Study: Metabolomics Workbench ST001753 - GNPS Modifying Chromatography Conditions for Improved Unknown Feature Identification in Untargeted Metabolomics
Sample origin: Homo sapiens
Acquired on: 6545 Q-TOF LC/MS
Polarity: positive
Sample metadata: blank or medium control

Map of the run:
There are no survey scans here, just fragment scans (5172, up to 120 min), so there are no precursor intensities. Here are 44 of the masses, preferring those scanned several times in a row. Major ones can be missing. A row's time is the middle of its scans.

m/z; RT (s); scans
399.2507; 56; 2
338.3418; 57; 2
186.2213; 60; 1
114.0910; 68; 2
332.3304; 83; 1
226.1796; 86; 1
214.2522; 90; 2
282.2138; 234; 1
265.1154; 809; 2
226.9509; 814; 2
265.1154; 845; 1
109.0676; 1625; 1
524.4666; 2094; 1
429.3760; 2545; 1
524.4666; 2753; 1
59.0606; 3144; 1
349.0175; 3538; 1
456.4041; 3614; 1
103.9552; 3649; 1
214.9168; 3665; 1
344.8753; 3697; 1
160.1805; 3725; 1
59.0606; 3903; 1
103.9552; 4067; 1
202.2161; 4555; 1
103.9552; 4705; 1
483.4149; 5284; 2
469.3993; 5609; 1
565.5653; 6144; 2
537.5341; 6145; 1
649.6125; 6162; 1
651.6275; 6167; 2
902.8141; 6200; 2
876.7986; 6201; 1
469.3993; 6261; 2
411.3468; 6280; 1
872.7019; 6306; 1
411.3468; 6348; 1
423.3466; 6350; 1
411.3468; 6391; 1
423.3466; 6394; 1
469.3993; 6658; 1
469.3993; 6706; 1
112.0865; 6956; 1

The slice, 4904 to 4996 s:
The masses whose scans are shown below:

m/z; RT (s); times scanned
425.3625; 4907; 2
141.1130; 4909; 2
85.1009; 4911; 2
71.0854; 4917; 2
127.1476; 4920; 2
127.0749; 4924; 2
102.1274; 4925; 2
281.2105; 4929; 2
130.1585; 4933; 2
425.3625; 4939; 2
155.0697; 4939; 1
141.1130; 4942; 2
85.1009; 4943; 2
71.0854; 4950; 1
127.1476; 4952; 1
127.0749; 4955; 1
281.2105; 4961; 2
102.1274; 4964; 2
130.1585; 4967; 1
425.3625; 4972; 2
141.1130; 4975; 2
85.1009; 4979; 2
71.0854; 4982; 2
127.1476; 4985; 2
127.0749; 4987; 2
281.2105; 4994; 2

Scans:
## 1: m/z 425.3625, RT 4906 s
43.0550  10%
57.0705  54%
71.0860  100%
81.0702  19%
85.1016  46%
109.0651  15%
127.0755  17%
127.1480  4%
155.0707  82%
[M+H]+ of DINCH (C26H48O4); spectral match. CC(C)CCCCCCOC(=O)C1CCCCC1C(=O)OCCCCCCC(C)C.
Peaks:
- 57.0705 = C4H9+ (piece *CC(C)C)
- 71.0860 = C5H11+ (piece *CCC(C)C)
- 81.0702 = C6H9+
- 85.1016 = C6H13+ (piece *CCCC(C)C)
- 109.0651 = C7H9O+
- 127.0755 = C7H11O2+
- 127.1480 = C9H19+ (piece *CCCCCCC(C)C)
- 155.0707 = C8H11O3+

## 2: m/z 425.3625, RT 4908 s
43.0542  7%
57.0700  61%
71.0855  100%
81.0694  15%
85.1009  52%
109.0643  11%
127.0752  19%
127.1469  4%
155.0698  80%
[M+H]+ of DINCH (C26H48O4); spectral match. CC(C)CCCCCCOC(=O)C1CCCCC1C(=O)OCCCCCCC(C)C.
Peaks:
- 57.0700 = C4H9+ (piece *CC(C)C)
- 71.0855 = C5H11+ (piece *CCC(C)C)
- 81.0694 = C6H9+
- 85.1009 = C6H13+ (piece *CCCC(C)C)
- 109.0643 = C7H9O+
- 127.0752 = C7H11O2+
- 155.0698 = C8H11O3+

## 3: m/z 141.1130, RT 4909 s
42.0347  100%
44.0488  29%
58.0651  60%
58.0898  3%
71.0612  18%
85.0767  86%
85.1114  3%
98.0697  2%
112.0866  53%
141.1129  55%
Level 2: Methenamine | C6H12N4 | [M+H]+ | C1N2CN3CN1CN(C2)C3.
Peaks:
- 42.0347 = C2H4N+
- 44.0488 = C2H6N+
- 58.0651 = C3H8N+
- 71.0612 = C3H7N2+
- 85.0767 = C4H9N2+
- 112.0866 = C5H10N3+
- 141.1129 = C6H13N4+ (precursor)

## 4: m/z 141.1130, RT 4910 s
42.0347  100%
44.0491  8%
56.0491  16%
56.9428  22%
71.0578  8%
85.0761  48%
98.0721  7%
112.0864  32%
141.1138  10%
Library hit: Methenamine; C6H12N4; [M+H]+; C1N2CN3CN1CN(C2)C3. Isomers are not excluded. (Organoheterocyclic compounds / Triazinanes).
Peaks:
- 42.0347 = C2H4N+
- 44.0491 = C2H6N+
- 85.0761 = C4H9N2+
- 98.0721 = C4H8N3+
- 112.0864 = C5H10N3+
- 141.1138 = C6H13N4+ (precursor)

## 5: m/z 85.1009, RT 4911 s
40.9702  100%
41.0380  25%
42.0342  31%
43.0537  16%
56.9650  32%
The ion is C6H13+. Much of the strong signal is not assigned to this ion.

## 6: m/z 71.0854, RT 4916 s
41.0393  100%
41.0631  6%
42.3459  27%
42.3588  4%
The ion is C5H11+. (p = 0.99).
Peaks:
- 41.0393 = C3H5+

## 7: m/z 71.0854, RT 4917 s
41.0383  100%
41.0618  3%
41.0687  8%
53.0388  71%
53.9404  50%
The ion is C5H11+.

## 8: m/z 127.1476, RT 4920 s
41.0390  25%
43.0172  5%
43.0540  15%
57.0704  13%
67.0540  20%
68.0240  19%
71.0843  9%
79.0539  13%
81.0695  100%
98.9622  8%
The ion is C9H19+. Much of the strong signal is not assigned to this ion.

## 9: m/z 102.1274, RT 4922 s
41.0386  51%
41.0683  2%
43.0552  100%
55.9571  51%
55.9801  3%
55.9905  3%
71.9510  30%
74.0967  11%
The ion is C6H16N+. (p = 1.00).
Peaks:
- 41.0386 = C3H5+
- 43.0552 = C3H7+
- 74.0967 = C4H12N+

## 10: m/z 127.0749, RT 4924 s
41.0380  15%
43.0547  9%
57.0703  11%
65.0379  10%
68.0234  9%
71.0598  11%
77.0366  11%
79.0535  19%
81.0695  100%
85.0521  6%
Likely formula C7H10O2 ([M+H]+, ion C7H11O2+). (p = 0.87).
Peaks:
- 41.0380 = C3H5+
- 43.0547 = C3H7+
- 57.0703 = C4H9+
- 65.0379 = C5H5+
- 79.0535 = C6H7+
- 81.0695 = C6H9+

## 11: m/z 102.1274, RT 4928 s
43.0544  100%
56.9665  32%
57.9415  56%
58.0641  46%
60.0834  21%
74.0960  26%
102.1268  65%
The ion is C6H16N+. (p = 1.00). Likely class: Organonitrogen compounds.
Peaks:
- 43.0544 = C3H7+
- 58.0641 = C3H8N+
- 74.0960 = C4H12N+
- 102.1268 = C6H16N+ (precursor)

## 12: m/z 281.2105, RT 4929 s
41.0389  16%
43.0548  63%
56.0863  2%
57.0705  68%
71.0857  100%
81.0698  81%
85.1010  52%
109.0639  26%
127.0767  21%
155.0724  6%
The ion is C17H29O3+. (p = 0.99).
Peaks:
- 41.0389 = C3H5+
- 43.0548 = C3H7+
- 57.0705 = C4H9+
- 71.0857 = C5H11+
- 81.0698 = C6H9+
- 85.1010 = C6H13+
- 109.0639 = C7H9O+

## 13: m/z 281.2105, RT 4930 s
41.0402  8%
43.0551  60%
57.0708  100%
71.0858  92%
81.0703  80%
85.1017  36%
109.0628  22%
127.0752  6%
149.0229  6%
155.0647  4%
The ion is C17H29O3+. (p = 0.99).
Peaks:
- 43.0551 = C3H7+
- 57.0708 = C4H9+
- 71.0858 = C5H11+
- 81.0703 = C6H9+
- 85.1017 = C6H13+
- 127.0752 = C7H11O2+

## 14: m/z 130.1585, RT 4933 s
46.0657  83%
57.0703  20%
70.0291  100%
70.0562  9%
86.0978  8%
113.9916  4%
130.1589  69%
The ion is C8H20N+. (p = 0.98). Likely class: Organonitrogen compounds.
Peaks:
- 46.0657 = C2H8N+
- 57.0703 = C4H9+
- 130.1589 = C8H20N+ (precursor)

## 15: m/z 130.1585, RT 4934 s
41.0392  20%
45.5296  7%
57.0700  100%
The ion is C8H20N+. (p = 1.00). Likely class: Organonitrogen compounds.
Peaks:
- 41.0392 = C3H5+
- 57.0700 = C4H9+

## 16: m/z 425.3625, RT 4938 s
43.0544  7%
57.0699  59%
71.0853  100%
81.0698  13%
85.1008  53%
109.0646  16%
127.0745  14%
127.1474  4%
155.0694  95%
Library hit: DINCH; C26H48O4; [M+H]+; CC(C)CCCCCCOC(=O)C1CCCCC1C(=O)OCCCCCCC(C)C.
Peaks:
- 57.0699 = C4H9+ (piece *CC(C)C)
- 71.0853 = C5H11+ (piece *CCC(C)C)
- 81.0698 = C6H9+
- 85.1008 = C6H13+ (piece *CCCC(C)C)
- 109.0646 = C7H9O+
- 127.0745 = C7H11O2+
- 127.1474 = C9H19+ (piece *CCCCCCC(C)C)
- 155.0694 = C8H11O3+

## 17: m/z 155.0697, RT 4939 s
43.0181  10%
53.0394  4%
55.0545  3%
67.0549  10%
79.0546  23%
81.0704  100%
The ion is C8H11O3+. (p = 1.00).
Peaks:
- 43.0181 = C2H3O+
- 67.0549 = C5H7+
- 79.0546 = C6H7+
- 81.0704 = C6H9+

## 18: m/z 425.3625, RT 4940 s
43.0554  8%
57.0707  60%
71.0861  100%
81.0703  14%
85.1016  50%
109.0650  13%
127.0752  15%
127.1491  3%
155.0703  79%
Putatively DINCH (C26H48O4, [M+H]+): CC(C)CCCCCCOC(=O)C1CCCCC1C(=O)OCCCCCCC(C)C.
Peaks:
- 57.0707 = C4H9+ (piece *CC(C)C)
- 71.0861 = C5H11+ (piece *CCC(C)C)
- 81.0703 = C6H9+
- 85.1016 = C6H13+ (piece *CCCC(C)C)
- 109.0650 = C7H9O+
- 127.0752 = C7H11O2+
- 127.1491 = C9H19+ (piece *CCCCCCC(C)C)
- 155.0703 = C8H11O3+

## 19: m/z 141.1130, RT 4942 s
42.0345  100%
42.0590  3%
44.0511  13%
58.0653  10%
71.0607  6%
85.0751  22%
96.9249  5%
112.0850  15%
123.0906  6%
[M+H]+, C6H12N4, N12CN3CN(C1)CN(C2)C3, Methenamine [level 2]. Belongs to Triazinanes.
Peaks:
- 42.0345 = C2H4N+
- 58.0653 = C3H8N+
- 71.0607 = C3H7N2+
- 85.0751 = C4H9N2+

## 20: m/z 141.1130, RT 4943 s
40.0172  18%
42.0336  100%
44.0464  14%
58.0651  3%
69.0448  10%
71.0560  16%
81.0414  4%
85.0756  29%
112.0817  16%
Tentative: Methenamine (C6H12N4, [M+H]+), C1N2CN3CN1CN(C2)C3, or a close isomer.
Peaks:
- 42.0336 = C2H4N+
- 58.0651 = C3H8N+
- 85.0756 = C4H9N2+

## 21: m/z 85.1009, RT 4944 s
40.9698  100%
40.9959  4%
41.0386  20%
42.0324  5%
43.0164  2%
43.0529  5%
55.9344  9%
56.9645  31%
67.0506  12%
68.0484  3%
The ion is C6H13+. Much of the strong signal is not assigned to this ion.

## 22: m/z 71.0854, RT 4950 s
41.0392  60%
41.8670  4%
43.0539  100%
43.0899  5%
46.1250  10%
The ion is C5H11+. (p = 1.00).
Peaks:
- 41.0392 = C3H5+
- 43.0539 = C3H7+

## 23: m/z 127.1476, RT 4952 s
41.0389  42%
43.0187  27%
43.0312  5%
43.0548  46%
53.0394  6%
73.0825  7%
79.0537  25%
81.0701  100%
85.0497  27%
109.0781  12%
The ion is C9H19+. Much of the strong signal is not assigned to this ion.

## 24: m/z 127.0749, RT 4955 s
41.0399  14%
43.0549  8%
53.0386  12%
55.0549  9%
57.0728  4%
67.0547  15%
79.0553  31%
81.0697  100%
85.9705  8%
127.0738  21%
The ion is C7H11O2+. (p = 1.00).
Peaks:
- 43.0549 = C3H7+
- 53.0386 = C4H5+
- 55.0549 = C4H7+
- 67.0547 = C5H7+
- 79.0553 = C6H7+
- 81.0697 = C6H9+

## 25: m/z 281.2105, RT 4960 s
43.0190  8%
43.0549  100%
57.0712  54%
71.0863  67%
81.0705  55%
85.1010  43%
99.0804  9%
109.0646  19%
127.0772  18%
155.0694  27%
The ion is C17H29O3+. (p = 0.99).
Peaks:
- 43.0549 = C3H7+
- 71.0863 = C5H11+
- 81.0705 = C6H9+
- 85.1010 = C6H13+
- 99.0804 = C6H11O+
- 109.0646 = C7H9O+
- 155.0694 = C8H11O3+

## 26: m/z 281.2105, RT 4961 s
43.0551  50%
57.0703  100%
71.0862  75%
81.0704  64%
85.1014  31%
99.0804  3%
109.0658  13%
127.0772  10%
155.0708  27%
The ion is C17H29O3+. (p = 0.99).
Peaks:
- 43.0551 = C3H7+
- 57.0703 = C4H9+
- 71.0862 = C5H11+
- 81.0704 = C6H9+
- 85.1014 = C6H13+
- 109.0658 = C7H9O+
- 155.0708 = C8H11O3+

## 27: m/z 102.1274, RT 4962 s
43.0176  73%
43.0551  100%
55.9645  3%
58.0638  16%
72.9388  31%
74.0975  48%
The ion is C6H16N+. (p = 1.00).
Peaks:
- 43.0551 = C3H7+
- 74.0975 = C4H12N+

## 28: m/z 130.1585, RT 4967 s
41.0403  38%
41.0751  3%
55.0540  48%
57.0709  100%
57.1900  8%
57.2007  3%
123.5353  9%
The ion is C8H20N+. (p = 1.00). Likely class: Organonitrogen compounds.
Peaks:
- 55.0540 = C4H7+
- 57.0709 = C4H9+

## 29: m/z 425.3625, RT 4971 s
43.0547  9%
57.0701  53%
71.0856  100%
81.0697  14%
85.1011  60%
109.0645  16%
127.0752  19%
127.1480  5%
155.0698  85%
DINCH, C26H48O4, [M+H]+, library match (level 2). SMILES CC(C)CCCCCCOC(=O)C1CCCCC1C(=O)OCCCCCCC(C)C.
Peaks:
- 57.0701 = C4H9+ (piece *CC(C)C)
- 71.0856 = C5H11+ (piece *CCC(C)C)
- 81.0697 = C6H9+
- 85.1011 = C6H13+ (piece *CCCC(C)C)
- 109.0645 = C7H9O+
- 127.0752 = C7H11O2+
- 127.1480 = C9H19+ (piece *CCCCCCC(C)C)
- 155.0698 = C8H11O3+

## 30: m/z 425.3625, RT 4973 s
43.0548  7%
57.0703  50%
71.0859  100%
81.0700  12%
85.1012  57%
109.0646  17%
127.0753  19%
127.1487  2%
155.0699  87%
Neutral formula C26H48O4 ([M+H]+); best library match DINCH, SMILES CC(C)CCCCCCOC(=O)C1CCCCC1C(=O)OCCCCCCC(C)C.
Peaks:
- 57.0703 = C4H9+ (piece *CC(C)C)
- 71.0859 = C5H11+ (piece *CCC(C)C)
- 81.0700 = C6H9+
- 85.1012 = C6H13+ (piece *CCCC(C)C)
- 109.0646 = C7H9O+
- 127.0753 = C7H11O2+
- 127.1487 = C9H19+ (piece *CCCCCCC(C)C)
- 155.0699 = C8H11O3+

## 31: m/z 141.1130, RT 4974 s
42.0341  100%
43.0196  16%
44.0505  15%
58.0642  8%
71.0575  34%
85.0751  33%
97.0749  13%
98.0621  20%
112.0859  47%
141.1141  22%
[M+H]+ of C6H12N4: Methenamine, C1N2CN3CN1CN(C2)C3. (p = 0.90).
Ranked candidates for C6H12N4 [M+H]+:
- Methenamine, C1N2CN3CN1CN(C2)C3, p=0.90
- not listed, p=0.10
Peaks:
- 42.0341 = C2H4N+
- 44.0505 = C2H6N+
- 58.0642 = C3H8N+
- 85.0751 = C4H9N2+
- 112.0859 = C5H10N3+
- 141.1141 = C6H13N4+ (precursor)

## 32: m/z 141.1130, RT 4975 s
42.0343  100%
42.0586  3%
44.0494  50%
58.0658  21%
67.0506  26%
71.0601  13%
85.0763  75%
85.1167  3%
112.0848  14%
[M+H]+, C6H12N4, C1N2CN3CN1CN(C2)C3, Methenamine [level 2].
Peaks:
- 42.0343 = C2H4N+
- 44.0494 = C2H6N+
- 58.0658 = C3H8N+
- 71.0601 = C3H7N2+
- 85.0763 = C4H9N2+

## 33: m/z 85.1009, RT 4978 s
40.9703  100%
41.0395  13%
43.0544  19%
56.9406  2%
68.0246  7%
The ion is C6H13+. Much of the strong signal is not assigned to this ion.

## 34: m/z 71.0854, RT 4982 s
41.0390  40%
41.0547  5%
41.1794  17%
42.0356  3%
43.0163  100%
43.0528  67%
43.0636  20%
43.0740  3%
The ion is C5H11+. A better scan would help confirm this. Much of the strong signal is not assigned to this ion.

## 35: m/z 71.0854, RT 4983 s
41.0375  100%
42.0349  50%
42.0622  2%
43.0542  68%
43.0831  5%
The ion is C5H11+. (p = 0.99).
Peaks:
- 41.0375 = C3H5+
- 43.0542 = C3H7+

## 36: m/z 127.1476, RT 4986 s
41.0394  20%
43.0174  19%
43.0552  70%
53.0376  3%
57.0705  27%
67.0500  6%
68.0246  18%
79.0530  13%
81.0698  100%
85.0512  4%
The ion is C9H19+. Much of the strong signal is not assigned to this ion.

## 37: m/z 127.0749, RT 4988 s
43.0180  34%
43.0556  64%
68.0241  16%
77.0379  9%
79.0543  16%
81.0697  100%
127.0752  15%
Likely formula C7H10O2 ([M+H]+, ion C7H11O2+). (p = 0.88).
Peaks:
- 43.0180 = C2H3O+
- 77.0379 = C6H5+
- 79.0543 = C6H7+
- 81.0697 = C6H9+
- 127.0752 = C7H11O2+ (precursor)

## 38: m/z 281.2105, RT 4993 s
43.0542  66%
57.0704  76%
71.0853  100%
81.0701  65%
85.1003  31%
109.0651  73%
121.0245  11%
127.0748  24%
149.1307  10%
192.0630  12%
The ion is C17H29O3+. (p = 0.99).
Peaks:
- 43.0542 = C3H7+
- 57.0704 = C4H9+
- 71.0853 = C5H11+
- 81.0701 = C6H9+
- 85.1003 = C6H13+
- 109.0651 = C7H9O+
- 127.0748 = C7H11O2+

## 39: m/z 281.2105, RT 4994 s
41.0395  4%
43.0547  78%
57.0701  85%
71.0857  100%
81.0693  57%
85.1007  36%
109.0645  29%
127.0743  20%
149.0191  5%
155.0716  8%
The ion is C17H29O3+. (p = 0.99).
Peaks:
- 41.0395 = C3H5+
- 43.0547 = C3H7+
- 57.0701 = C4H9+
- 71.0857 = C5H11+
- 81.0693 = C6H9+
- 85.1007 = C6H13+
- 109.0645 = C7H9O+
- 127.0743 = C7H11O2+

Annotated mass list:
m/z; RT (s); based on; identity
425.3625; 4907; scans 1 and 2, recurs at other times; putatively DINCH, C26H48O4 [M+H]+, usually a lab contaminant (perhaps background, or a peak's tail)
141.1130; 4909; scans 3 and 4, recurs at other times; putatively Methenamine, C6H12N4 [M+H]+, usually a lab contaminant (perhaps background, or a peak's tail)
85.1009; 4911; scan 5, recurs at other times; probably C6H13+ (the spectrum may be mixed) (perhaps background, or a peak's tail)
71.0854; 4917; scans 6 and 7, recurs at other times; C5H11+ (perhaps background, or a peak's tail)
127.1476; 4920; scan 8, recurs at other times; probably C9H19+ (the spectrum may be mixed) (perhaps background, or a peak's tail)
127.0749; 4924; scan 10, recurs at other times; probably C7H10O2 [M+H]+ (perhaps background, or a peak's tail)
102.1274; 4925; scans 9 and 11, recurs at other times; C6H16N+ (perhaps background, or a peak's tail)
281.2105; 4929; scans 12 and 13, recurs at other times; C17H29O3+ (perhaps background, or a peak's tail)
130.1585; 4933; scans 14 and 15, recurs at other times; C8H20N+ (perhaps background, or a peak's tail)
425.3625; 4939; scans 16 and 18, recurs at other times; putatively DINCH, C26H48O4 [M+H]+, usually a lab contaminant (perhaps background, or a peak's tail)
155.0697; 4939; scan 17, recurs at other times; C8H11O3+ (perhaps background, or a peak's tail)
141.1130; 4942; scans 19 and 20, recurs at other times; putatively Methenamine, C6H12N4 [M+H]+, usually a lab contaminant (perhaps background, or a peak's tail)
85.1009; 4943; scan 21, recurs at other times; probably C6H13+ (the spectrum may be mixed) (perhaps background, or a peak's tail)
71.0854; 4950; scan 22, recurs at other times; C5H11+ (perhaps background, or a peak's tail)
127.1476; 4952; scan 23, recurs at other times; probably C9H19+ (the spectrum may be mixed) (perhaps background, or a peak's tail)
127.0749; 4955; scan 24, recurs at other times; C7H11O2+ (perhaps background, or a peak's tail)
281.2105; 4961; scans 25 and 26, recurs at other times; C17H29O3+ (perhaps background, or a peak's tail)
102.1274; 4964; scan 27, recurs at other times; C6H16N+ (perhaps background, or a peak's tail)
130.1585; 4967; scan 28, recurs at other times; C8H20N+ (perhaps background, or a peak's tail)
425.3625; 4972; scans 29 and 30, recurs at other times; putatively DINCH, C26H48O4 [M+H]+, usually a lab contaminant (perhaps background, or a peak's tail)
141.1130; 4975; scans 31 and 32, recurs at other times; Methenamine, C6H12N4 [M+H]+, usually a lab contaminant (perhaps background, or a peak's tail)
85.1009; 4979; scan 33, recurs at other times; probably C6H13+ (the spectrum may be mixed) (perhaps background, or a peak's tail)
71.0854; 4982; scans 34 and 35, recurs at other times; probably C5H11+ (the spectrum may be mixed) (perhaps background, or a peak's tail)
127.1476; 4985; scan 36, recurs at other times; probably C9H19+ (the spectrum may be mixed) (perhaps background, or a peak's tail)
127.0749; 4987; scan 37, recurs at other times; probably C7H10O2 [M+H]+ (perhaps background, or a peak's tail)
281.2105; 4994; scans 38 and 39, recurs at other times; C17H29O3+ (perhaps background, or a peak's tail)